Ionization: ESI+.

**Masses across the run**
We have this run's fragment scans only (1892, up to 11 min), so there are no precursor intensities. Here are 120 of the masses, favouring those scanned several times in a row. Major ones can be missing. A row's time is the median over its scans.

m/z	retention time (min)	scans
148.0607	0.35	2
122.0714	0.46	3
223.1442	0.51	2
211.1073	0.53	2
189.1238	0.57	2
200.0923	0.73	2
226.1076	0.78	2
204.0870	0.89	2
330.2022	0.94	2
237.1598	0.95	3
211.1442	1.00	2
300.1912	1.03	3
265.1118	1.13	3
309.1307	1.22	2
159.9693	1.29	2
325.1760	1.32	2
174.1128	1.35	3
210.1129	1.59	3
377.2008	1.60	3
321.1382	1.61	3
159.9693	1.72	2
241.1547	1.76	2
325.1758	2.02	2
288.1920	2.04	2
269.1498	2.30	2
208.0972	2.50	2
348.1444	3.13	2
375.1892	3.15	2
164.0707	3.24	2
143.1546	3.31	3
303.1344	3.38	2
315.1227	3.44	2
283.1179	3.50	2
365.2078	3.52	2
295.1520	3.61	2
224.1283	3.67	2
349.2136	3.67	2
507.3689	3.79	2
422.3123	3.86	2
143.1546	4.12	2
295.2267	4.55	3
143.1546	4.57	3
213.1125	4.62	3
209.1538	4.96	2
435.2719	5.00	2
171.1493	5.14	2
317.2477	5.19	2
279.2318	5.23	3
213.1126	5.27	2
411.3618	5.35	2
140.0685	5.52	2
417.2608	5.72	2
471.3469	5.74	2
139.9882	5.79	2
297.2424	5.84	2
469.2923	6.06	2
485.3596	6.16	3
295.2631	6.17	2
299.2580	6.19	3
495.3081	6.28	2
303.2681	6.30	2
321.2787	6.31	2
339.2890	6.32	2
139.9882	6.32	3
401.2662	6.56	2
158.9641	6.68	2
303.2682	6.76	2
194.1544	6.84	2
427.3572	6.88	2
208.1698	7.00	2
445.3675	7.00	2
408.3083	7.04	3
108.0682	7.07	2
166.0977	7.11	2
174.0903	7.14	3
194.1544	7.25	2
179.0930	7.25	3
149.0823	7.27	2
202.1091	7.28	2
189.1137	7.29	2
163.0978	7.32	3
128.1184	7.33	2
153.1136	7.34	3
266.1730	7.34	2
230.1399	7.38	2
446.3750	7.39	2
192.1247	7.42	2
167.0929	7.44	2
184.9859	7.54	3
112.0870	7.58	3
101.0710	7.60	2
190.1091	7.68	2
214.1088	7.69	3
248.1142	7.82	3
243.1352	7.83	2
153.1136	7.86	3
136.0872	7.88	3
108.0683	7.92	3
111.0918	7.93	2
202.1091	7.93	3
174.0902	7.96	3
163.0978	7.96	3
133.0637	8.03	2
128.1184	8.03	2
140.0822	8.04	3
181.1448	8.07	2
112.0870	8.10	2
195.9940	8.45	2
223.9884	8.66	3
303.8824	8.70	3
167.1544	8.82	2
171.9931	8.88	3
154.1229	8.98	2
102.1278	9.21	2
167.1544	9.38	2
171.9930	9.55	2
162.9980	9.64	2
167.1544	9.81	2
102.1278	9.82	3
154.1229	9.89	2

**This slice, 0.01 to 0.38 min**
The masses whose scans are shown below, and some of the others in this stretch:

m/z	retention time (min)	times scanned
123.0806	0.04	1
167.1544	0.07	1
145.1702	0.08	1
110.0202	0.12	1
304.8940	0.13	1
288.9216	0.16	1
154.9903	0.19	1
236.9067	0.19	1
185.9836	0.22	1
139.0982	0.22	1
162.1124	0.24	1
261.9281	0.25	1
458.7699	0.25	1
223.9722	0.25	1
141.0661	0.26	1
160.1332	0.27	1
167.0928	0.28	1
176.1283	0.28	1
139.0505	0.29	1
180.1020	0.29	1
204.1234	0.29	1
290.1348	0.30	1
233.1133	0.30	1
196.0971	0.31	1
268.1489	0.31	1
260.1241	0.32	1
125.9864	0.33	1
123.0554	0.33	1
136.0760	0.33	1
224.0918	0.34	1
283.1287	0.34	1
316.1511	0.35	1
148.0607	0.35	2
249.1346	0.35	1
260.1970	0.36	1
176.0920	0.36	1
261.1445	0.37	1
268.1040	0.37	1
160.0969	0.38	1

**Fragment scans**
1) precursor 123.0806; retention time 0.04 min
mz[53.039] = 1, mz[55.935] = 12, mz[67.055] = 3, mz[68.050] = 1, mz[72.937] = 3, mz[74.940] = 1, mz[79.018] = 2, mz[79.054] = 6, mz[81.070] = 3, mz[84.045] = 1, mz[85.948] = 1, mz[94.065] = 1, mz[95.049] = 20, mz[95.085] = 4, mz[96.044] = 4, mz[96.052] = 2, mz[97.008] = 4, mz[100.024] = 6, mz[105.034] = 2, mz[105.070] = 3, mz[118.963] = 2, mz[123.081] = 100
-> C8H11O+; most likely C8H10O as [M+H]+. No structure assigned.
Peak assignments: 123.081 = C8H11O+ precursor | 105.070 = C8H9+ (H2O lost) | 95.085 = C7H11+ (CO lost) | 95.049 = C6H7O+ (C2H4 lost) | 81.070 = C6H9+ (C2H2O lost) | 79.054 = C6H7+ (C2H4O lost) | 79.018 = C5H3O+ (C3H8 lost) | 67.055 = C5H7+ (C3H4O lost) | 53.039 = C4H5+ (C4H6O lost)
Chance of each structure for C8H10O [M+H]+: 4-Ethylphenol, CCc1ccc(O)cc1, p=0.12 | 2-Ethylphenol, CCc1ccccc1O, p=0.07 | 3-Ethylphenol, CCc1cccc(O)c1, p=0.06 | 2-Phenylethanol, OCCc1ccccc1, p=0.03 | 1-Phenylethanol, CC(O)c1ccccc1, p=0.03 | not listed, p=0.69

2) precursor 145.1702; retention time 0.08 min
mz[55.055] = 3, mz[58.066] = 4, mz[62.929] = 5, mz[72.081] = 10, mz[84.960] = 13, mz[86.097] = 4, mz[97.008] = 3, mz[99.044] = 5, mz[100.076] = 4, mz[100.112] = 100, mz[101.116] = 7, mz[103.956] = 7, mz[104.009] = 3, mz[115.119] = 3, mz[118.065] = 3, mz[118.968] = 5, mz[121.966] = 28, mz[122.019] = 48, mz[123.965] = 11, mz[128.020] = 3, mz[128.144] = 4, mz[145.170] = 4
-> C8H21N2+; most likely C8H20N2 as [M+H]+. No structure assigned. Class: Organonitrogen compounds.
Peak assignments: 145.170 = C8H21N2+ precursor | 128.144 = C8H18N+ (NH3 lost) | 100.112 = C6H14N+ (C2H7N lost) | 72.081 = C4H10N+ (C4H11N lost) | 58.066 = C3H8N+ (C5H13N lost)

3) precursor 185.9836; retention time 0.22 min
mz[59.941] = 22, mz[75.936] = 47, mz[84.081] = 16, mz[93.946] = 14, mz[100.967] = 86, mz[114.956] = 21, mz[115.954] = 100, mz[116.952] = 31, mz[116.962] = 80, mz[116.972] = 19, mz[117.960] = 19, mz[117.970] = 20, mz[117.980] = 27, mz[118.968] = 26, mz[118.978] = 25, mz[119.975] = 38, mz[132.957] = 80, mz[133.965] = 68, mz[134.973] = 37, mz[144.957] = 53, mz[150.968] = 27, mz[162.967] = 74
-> Likely inorganic or metal-containing ion.

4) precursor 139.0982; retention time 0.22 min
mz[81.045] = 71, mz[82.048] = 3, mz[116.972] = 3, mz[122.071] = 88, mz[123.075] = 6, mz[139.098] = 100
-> Composition C6H11N4+; not identified further.
Peak assignments: 139.098 = C6H11N4+ precursor | 122.071 = C6H8N3+ (NH3 lost) | 81.045 = C4H5N2+ (C2H6N2 lost)

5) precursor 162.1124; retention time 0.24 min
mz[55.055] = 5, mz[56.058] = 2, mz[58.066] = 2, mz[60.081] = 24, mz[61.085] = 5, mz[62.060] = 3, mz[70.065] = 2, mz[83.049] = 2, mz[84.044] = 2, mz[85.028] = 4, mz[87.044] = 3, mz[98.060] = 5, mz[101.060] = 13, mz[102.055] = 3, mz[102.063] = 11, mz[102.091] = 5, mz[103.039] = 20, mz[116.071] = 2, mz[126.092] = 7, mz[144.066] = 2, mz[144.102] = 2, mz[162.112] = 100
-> Composition C7H16NO3+; not identified further.
Peak assignments: 162.112 = C7H16NO3+ precursor | 144.102 = C7H14NO2+ (H2O lost) | 126.092 = C7H12NO+ (2 H2O lost) | 116.071 = C5H10NO2+ (C2H6O lost) | 103.039 = C4H7O3+ (C3H9N lost) | 102.091 = C5H12NO+ (C2H4O2 lost) | 102.055 = C4H8NO2+ (C3H8O lost) | 101.060 = C5H9O2+ (C2H7NO lost) | 98.060 = C5H8NO+ | 87.044 = C4H7O2+ (C3H9NO lost) | 85.028 = C4H5O2+ | 84.044 = C4H6NO+ | 83.049 = C5H7O+ | 70.065 = C4H8N+ (C3H8O3 lost) | 62.060 = C2H8NO+ | 60.081 = C3H10N+ | 58.066 = C3H8N+ | 55.055 = C4H7+

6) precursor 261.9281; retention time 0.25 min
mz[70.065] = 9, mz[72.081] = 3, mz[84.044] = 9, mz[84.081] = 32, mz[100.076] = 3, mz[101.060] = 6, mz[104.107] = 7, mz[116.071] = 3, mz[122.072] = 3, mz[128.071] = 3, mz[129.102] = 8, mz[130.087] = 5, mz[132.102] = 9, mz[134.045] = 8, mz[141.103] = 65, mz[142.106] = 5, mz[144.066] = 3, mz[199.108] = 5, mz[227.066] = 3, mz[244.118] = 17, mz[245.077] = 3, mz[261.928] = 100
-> Not annotated.

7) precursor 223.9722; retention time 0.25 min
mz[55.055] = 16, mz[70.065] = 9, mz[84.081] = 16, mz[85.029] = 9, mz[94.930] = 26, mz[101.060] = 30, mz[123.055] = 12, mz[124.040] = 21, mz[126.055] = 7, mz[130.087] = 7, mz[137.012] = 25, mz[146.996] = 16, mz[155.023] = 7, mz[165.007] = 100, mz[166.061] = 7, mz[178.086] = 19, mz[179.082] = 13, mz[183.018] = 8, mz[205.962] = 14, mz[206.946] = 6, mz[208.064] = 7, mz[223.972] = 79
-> Losses from the precursor: H2O to 205.962, C5H7NO3 to 94.930.

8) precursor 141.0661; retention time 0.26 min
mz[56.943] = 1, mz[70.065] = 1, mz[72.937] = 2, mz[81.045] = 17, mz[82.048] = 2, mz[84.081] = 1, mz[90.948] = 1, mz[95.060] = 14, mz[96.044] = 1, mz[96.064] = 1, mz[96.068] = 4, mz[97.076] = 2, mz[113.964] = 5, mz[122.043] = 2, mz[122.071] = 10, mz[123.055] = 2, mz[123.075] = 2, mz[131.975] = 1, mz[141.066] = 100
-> C6H9N2O2+; most likely C6H8N2O2 as [M+H]+. No structure assigned.
Peak assignments: 141.066 = C6H9N2O2+ precursor | 123.055 = C6H7N2O+ (H2O lost) | 97.076 = C5H9N2+ (CO2 lost) | 96.044 = C5H6NO+ (CH3NO lost) | 95.060 = C5H7N2+ (CH2O2 lost) | 81.045 = C4H5N2+ (C2H4O2 lost)

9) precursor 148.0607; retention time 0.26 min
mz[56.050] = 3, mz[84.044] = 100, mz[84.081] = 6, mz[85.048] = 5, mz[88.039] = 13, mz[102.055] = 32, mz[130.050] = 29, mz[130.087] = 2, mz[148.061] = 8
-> Putatively glutamic acid (C5H9NO4, [M+H]+): NC(CCC(=O)O)C(=O)O Stereochemistry is not determined.
Peak assignments: 148.061 = C5H10NO4+ precursor | 130.050 = C5H8NO3+ (H2O lost) | 102.055 = C4H8NO2+ (CH2O2 lost) | 84.044 = C4H6NO+ (CH2O2 + H2O lost) | 56.050 = C3H6N+ (C2H4O4 lost)

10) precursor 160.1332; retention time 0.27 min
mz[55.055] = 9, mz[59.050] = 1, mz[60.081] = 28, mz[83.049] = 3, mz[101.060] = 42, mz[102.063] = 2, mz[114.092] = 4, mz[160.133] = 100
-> Composition C8H18NO2+; not identified further.
Peak assignments: 160.133 = C8H18NO2+ precursor | 114.092 = C6H12NO+ (C2H6O lost) | 101.060 = C5H9O2+ (C3H9N lost) | 83.049 = C5H7O+ | 60.081 = C3H10N+ | 55.055 = C4H7+

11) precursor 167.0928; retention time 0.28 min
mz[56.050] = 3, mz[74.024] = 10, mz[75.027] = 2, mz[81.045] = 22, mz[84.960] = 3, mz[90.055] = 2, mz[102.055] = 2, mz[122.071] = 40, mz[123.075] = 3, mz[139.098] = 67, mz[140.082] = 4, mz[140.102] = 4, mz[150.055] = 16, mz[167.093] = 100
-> C7H11N4O+; most likely C7H10N4O as [M+H]+. No structure assigned.
Peak assignments: 167.093 = C7H11N4O+ precursor | 140.082 = C6H10N3O+ (HCN lost) | 139.098 = C6H11N4+ (CO lost) | 122.071 = C6H8N3+ (CH3NO lost) | 81.045 = C4H5N2+ (C3H6N2O lost)
Chance of each structure for C7H10N4O [M+H]+: 4-amino-5-formamidomethyl-2-methylpyrimidine, Cc1ncc(CNC=O)c(N)n1, p=0.23 | not listed, p=0.77

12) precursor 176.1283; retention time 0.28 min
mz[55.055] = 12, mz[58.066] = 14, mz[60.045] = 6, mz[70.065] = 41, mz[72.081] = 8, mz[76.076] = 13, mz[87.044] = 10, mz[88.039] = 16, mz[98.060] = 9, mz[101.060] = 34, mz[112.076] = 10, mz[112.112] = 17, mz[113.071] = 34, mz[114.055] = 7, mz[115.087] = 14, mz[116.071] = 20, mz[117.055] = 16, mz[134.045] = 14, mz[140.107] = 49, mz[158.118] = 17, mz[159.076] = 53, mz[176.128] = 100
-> C8H18NO3+; most likely C8H17NO3 as [M+H]+. No structure assigned.
Peak assignments: 176.128 = C8H18NO3+ precursor | 158.118 = C8H16NO2+ (H2O lost) | 140.107 = C8H14NO+ (2 H2O lost) | 117.055 = C5H9O3+ (C3H9N lost) | 116.071 = C5H10NO2+ (C3H8O lost) | 114.055 = C5H8NO2+ | 112.112 = C7H14N+ (CH2O2 + H2O lost) | 112.076 = C6H10NO+ | 101.060 = C5H9O2+ (C3H9NO lost) | 98.060 = C5H8NO+ | 88.039 = C3H6NO2+ (C5H12O lost) | 87.044 = C4H7O2+ (C4H11NO lost) | 76.076 = C3H10NO+ | 72.081 = C4H10N+ | 70.065 = C4H8N+ | 60.045 = C2H6NO+ | 58.066 = C3H8N+ | 55.055 = C4H7+
Chance of each structure for C8H17NO3 [M+H]+: 5-(2-hydroxypropylamino)pentanoic acid, CC(O)CNCCCCC(=O)O, p=0.24 | 5-(3-hydroxypropylamino)pentanoic acid, O=C(O)CCCCNCCCO, p=0.04 | not listed, p=0.72

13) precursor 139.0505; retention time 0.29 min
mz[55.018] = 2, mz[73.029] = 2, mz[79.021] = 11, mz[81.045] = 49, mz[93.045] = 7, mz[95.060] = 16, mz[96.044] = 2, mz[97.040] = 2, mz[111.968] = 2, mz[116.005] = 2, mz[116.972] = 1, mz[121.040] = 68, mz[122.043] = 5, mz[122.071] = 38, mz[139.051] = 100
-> Likely Urocanic acid, O=C(O)C=Cc1cnc[nH]1 (C6H6N2O2, [M+H]+). Class: Azoles.
Peak assignments: 139.051 = C6H7N2O2+ precursor | 121.040 = C6H5N2O+ (H2O lost) | 95.060 = C5H7N2+ (CO2 lost) | 93.045 = C5H5N2+ (CH2O2 lost) | 81.045 = C4H5N2+ (C2H2O2 lost)
Chance of each structure for C6H6N2O2 [M+H]+: Urocanic acid, O=C(O)C=Cc1cnc[nH]1, p=0.84 | not listed, p=0.16

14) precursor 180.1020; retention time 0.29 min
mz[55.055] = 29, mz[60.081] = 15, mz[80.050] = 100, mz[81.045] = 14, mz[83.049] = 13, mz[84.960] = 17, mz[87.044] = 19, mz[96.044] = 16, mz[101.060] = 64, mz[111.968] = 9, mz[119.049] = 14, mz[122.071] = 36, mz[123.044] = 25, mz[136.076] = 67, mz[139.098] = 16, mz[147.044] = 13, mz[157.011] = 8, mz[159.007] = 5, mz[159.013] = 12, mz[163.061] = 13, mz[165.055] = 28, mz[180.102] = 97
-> Composition C10H14NO2+; not identified further.
Peak assignments: 180.102 = C10H14NO2+ precursor | 136.076 = C8H10NO+ (C2H4O lost) | 123.044 = C7H7O2+ (C3H7N lost) | 119.049 = C8H7O+ (C2H7NO lost) | 101.060 = C5H9O2+ (C5H5N lost) | 96.044 = C5H6NO+ (C5H8O lost) | 87.044 = C4H7O2+ (C6H7N lost) | 83.049 = C5H7O+ (C5H7NO lost) | 80.050 = C5H6N+ | 60.081 = C3H10N+ | 55.055 = C4H7+
Chance of each structure for C10H14NO2 [M]+: carboxybutylpyridinium, O=C(O)CCCC[n+]1ccccc1, p=0.26 | not listed, p=0.74

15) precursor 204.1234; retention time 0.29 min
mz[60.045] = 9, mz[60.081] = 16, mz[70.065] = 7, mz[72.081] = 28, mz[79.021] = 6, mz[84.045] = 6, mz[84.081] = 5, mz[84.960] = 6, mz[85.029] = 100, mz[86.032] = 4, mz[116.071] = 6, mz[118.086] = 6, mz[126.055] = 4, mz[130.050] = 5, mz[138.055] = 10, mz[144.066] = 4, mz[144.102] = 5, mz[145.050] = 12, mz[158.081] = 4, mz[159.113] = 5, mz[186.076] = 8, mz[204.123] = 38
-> Composition C9H18NO4+; not identified further.
Peak assignments: 204.123 = C9H18NO4+ precursor | 158.081 = C7H12NO3+ (C2H6O lost) | 145.050 = C6H9O4+ (C3H9N lost) | 144.102 = C7H14NO2+ (C2H4O2 lost) | 144.066 = C6H10NO3+ (C3H8O lost) | 138.055 = C7H8NO2+ | 130.050 = C5H8NO3+ (C4H10O lost) | 126.055 = C6H8NO2+ | 118.086 = C5H12NO2+ (C4H6O2 lost) | 116.071 = C5H10NO2+ (C4H8O2 lost) | 85.029 = C4H5O2+ | 84.081 = C5H10N+ | 84.045 = C4H6NO+ | 72.081 = C4H10N+ | 70.065 = C4H8N+ | 60.081 = C3H10N+ | 60.045 = C2H6NO+

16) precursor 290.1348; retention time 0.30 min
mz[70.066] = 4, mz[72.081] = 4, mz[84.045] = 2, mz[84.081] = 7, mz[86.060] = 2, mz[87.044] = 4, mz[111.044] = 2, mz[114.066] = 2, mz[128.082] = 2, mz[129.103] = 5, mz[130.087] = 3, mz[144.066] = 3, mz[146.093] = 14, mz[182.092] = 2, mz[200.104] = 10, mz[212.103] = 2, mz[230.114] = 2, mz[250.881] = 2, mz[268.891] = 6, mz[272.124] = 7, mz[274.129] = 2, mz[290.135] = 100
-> C11H20N3O6+; most likely C11H19N3O6 as [M+H]+. No structure assigned.
Peak assignments: 290.135 = C11H20N3O6+ precursor | 272.124 = C11H18N3O5+ (H2O lost) | 230.114 = C9H16N3O4+ (C2H4O2 lost) | 212.103 = C9H14N3O3+ (C2H6O3 lost) | 200.104 = C8H14N3O3+ (C3H6O3 lost) | 182.092 = C8H12N3O2+ | 146.093 = C5H12N3O2+ | 144.066 = C6H10NO3+ | 130.087 = C6H12NO2+ | 129.103 = C6H13N2O+ | 128.082 = C5H10N3O+ | 114.066 = C4H8N3O+ | 111.044 = C6H7O2+ | 87.044 = C4H7O2+ | 86.060 = C4H8NO+ | 84.081 = C5H10N+ | 84.045 = C4H6NO+ | 72.081 = C4H10N+ | 70.066 = C4H8N+

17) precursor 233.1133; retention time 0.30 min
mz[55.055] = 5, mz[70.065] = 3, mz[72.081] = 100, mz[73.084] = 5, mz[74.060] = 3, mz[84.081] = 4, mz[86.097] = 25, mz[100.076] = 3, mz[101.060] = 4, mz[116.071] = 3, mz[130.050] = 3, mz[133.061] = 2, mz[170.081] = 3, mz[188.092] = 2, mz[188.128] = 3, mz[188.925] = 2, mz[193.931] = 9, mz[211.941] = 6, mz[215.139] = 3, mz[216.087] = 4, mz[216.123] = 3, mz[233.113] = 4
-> C9H17N2O5+; most likely C9H16N2O5 as [M+H]+. No structure assigned. Class: Carboxylic acids and derivatives.
Peak assignments: 233.113 = C9H17N2O5+ precursor | 86.097 = C5H12N+ | 84.081 = C5H10N+ | 72.081 = C4H10N+ | 55.055 = C4H7+

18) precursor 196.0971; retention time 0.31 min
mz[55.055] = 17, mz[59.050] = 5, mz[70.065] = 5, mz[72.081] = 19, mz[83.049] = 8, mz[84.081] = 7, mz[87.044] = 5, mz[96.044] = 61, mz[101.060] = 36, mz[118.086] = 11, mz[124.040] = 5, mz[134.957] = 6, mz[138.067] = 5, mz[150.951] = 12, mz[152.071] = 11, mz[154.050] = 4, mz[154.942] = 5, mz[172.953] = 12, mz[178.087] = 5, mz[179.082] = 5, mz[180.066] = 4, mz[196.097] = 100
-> Composition C10H14NO3+; not identified further.
Peak assignments: 196.097 = C10H14NO3+ precursor | 180.066 = C9H10NO3+ (CH4 lost) | 178.087 = C10H12NO2+ (H2O lost) | 154.050 = C7H8NO3+ (C3H6 lost) | 152.071 = C8H10NO2+ (C2H4O lost) | 124.040 = C6H6NO2+ (C4H8O lost) | 101.060 = C5H9O2+ (C5H5NO lost) | 96.044 = C5H6NO+ | 87.044 = C4H7O2+ | 84.081 = C5H10N+ | 83.049 = C5H7O+ | 72.081 = C4H10N+ | 70.065 = C4H8N+ | 59.050 = C3H7O+ | 55.055 = C4H7+

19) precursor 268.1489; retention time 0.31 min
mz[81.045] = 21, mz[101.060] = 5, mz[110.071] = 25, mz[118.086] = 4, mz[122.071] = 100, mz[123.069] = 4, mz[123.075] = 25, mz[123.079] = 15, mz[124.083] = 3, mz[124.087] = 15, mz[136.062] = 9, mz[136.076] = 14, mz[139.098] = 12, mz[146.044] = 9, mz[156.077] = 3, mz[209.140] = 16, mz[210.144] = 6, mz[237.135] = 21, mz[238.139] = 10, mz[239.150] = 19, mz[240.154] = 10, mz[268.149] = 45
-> Small ions: 139.098 C6H11N4+, 136.076 C8H10NO+, 124.087 C6H10N3+, 122.071 C6H8N3+, 110.071 C5H8N3+, 81.045 C4H5N2+. Possible markers: 110.071 (histidine immonium).

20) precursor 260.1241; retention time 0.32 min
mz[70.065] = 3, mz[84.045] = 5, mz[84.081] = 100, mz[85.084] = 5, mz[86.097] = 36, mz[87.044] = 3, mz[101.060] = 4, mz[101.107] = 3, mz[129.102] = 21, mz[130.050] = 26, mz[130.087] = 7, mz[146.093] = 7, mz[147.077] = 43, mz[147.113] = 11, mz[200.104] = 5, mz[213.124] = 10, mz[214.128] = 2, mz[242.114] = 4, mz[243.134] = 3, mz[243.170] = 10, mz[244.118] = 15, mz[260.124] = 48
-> C10H18N3O5+; most likely C10H17N3O5 as [M+H]+. No structure assigned. Class: Carboxylic acids and derivatives.
Peak assignments: 260.124 = C10H18N3O5+ precursor | 200.104 = C8H14N3O3+ (C2H4O2 lost) | 147.113 = C6H15N2O2+ | 147.077 = C5H11N2O3+ | 146.093 = C5H12N3O2+ | 130.087 = C6H12NO2+ | 130.050 = C5H8NO3+ | 129.102 = C6H13N2O+ | 101.060 = C5H9O2+ | 86.097 = C5H12N+ | 84.081 = C5H10N+ | 84.045 = C4H6NO+

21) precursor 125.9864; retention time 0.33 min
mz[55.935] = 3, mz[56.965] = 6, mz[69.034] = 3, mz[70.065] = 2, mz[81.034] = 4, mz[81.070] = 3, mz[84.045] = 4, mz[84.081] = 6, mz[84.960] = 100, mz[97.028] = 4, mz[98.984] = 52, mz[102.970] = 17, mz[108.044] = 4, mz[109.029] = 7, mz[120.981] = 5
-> Likely inorganic or metal-containing ion.

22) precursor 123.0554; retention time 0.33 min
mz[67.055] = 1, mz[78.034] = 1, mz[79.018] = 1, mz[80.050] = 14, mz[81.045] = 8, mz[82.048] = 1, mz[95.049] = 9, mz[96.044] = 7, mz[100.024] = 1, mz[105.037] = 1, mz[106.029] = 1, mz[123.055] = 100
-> Comes out with scan 8, and the two masses fit one molecule, C6H8N2O2, as [M+H]+ there and [M+H-H2O]+ here. From this scan alone: C6H6N2O, seen as [M+H]+; assigned to Nicotinamide, NC(=O)c1cccnc1. Class: Pyridines and derivatives.
Peak assignments: 123.055 = C6H7N2O+ precursor | 106.029 = C6H4NO+ (NH3 lost) | 96.044 = C5H6NO+ (HCN lost) | 81.045 = C4H5N2+ (C2H2O lost) | 80.050 = C5H6N+ (HNCO lost) | 78.034 = C5H4N+ (CH3NO lost) | 67.055 = C5H7+ (CN2O lost)
Chance of each structure for C6H6N2O [M+H]+: Nicotinamide, NC(=O)c1cccnc1, p=0.91 | not listed, p=0.09

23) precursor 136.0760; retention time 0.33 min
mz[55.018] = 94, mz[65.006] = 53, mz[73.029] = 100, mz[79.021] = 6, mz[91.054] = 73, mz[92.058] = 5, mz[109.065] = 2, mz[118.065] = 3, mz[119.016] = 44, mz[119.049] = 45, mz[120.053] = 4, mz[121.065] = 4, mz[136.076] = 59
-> Composition C8H10NO+; not identified further.
Peak assignments: 136.076 = C8H10NO+ precursor | 119.049 = C8H7O+ (NH3 lost) | 91.054 = C7H7+ (CH3NO lost) | 55.018 = C3H3O+ (C5H7N lost)

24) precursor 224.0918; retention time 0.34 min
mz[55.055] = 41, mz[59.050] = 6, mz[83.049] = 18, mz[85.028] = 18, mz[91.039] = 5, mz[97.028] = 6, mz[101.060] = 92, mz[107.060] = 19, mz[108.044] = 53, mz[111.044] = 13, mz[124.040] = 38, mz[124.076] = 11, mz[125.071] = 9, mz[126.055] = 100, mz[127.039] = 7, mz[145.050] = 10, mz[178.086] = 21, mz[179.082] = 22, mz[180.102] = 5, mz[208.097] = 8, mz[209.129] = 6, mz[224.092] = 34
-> Composition C11H14NO4+; not identified further.
Peak assignments: 224.092 = C11H14NO4+ precursor | 180.102 = C10H14NO2+ (CO2 lost) | 178.086 = C10H12NO2+ (CH2O2 lost) | 145.050 = C6H9O4+ (C5H5N lost) | 127.039 = C6H7O3+ (C5H7NO lost) | 126.055 = C6H8NO2+ (C5H6O2 lost) | 124.076 = C7H10NO+ | 124.040 = C6H6NO2+ | 111.044 = C6H7O2+ | 108.044 = C6H6NO+ | 101.060 = C5H9O2+ | 97.028 = C5H5O2+ | 91.039 = C3H7O3+ | 85.028 = C4H5O2+ | 83.049 = C5H7O+ | 59.050 = C3H7O+ | 55.055 = C4H7+

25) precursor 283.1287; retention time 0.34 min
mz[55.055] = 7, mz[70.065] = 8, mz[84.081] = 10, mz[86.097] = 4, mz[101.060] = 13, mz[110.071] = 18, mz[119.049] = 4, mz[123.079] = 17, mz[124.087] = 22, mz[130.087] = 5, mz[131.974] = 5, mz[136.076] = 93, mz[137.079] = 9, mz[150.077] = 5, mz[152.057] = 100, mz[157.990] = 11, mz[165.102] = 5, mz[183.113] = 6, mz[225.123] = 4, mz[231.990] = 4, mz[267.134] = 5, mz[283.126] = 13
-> Best ion formula, uncertain: C13H19N2O5+.

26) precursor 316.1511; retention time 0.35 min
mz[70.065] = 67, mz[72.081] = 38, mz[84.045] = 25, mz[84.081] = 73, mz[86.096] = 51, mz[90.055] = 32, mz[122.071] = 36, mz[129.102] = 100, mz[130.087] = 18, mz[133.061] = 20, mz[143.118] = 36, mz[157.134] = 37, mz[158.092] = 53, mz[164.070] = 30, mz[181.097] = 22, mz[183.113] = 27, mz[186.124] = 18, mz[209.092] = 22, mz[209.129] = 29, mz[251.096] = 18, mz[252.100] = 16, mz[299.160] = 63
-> Small ions: 158.092 C6H12N3O2+, 157.134 C8H17N2O+, 143.118 C7H15N2O+, 130.087 C6H12NO2+, 129.102 C6H13N2O+, 122.071 C6H8N3+, 90.055 C3H8NO2+, 86.096 C5H12N+, 84.081 C5H10N+, 84.045 C4H6NO+, 72.081 C4H10N+, 70.065 C4H8N+. Possible markers: 86.096 (leucine or isoleucine immonium), 84.081 (lysine or pipecolate immonium), 84.045 (glutamate or glutamine fragment).

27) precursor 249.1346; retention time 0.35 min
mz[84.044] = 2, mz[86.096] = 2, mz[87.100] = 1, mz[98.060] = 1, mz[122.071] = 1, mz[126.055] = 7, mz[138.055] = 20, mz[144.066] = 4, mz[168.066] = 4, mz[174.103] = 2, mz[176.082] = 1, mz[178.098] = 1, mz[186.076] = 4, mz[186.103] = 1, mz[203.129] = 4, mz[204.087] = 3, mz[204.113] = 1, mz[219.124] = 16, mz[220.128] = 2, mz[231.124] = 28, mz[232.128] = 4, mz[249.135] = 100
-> C12H17N4O2+; most likely C12H16N4O2 as [M+H]+. No structure assigned.
Peak assignments: 249.135 = C12H17N4O2+ precursor | 231.124 = C12H15N4O+ (H2O lost) | 219.124 = C11H15N4O+ (CH2O lost) | 203.129 = C11H15N4+ (CH2O2 lost) | 186.103 = C11H12N3+ (CH5NO2 lost) | 174.103 = C10H12N3+ (C2H5NO2 lost) | 138.055 = C7H8NO2+ | 126.055 = C6H8NO2+ | 98.060 = C5H8NO+ | 86.096 = C5H12N+ | 84.044 = C4H6NO+

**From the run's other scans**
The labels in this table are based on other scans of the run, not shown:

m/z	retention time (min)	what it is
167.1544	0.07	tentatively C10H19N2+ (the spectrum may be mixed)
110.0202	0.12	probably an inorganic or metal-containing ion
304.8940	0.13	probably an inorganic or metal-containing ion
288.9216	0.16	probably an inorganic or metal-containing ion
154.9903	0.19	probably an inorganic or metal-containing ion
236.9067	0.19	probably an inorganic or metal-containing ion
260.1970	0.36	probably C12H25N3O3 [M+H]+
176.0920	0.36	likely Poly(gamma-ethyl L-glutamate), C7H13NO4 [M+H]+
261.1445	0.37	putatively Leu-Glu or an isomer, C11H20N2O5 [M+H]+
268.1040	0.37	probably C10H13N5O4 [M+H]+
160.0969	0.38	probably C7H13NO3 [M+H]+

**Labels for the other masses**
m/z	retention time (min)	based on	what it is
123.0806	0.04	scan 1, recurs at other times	probably C8H10O [M+H]+ (perhaps background, or a peak's tail)
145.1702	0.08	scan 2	probably C8H20N2 [M+H]+
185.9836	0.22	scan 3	probably an inorganic or metal-containing ion
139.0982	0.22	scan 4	C6H11N4+
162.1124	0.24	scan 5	C7H16NO3+
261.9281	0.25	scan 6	not assigned
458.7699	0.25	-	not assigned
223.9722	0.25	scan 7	not assigned
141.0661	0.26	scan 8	probably C6H8N2O2 [M+H]+
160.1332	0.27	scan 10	C8H18NO2+
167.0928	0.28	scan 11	probably C7H10N4O [M+H]+
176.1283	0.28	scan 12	probably C8H17NO3 [M+H]+
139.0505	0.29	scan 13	likely Urocanic acid, C6H6N2O2 [M+H]+
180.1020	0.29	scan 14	C10H14NO2+
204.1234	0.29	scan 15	C9H18NO4+
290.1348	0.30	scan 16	probably C11H19N3O6 [M+H]+
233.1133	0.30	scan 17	probably C9H16N2O5 [M+H]+
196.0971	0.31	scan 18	C10H14NO3+
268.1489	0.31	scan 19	not assigned
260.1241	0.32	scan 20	probably C10H17N3O5 [M+H]+
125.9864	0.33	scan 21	probably an inorganic or metal-containing ion
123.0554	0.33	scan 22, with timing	Nicotinamide, C6H6N2O [M+H]+, though it may just be [M+H-H2O]+ of the molecule that gives 141.0661 (C6H8N2O2)
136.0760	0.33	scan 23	C8H10NO+
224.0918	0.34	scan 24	C11H14NO4+
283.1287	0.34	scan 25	tentatively C13H19N2O5+
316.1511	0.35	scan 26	not assigned
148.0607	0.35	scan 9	putatively glutamic acid, C5H9NO4 [M+H]+
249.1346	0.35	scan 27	probably C12H16N4O2 [M+H]+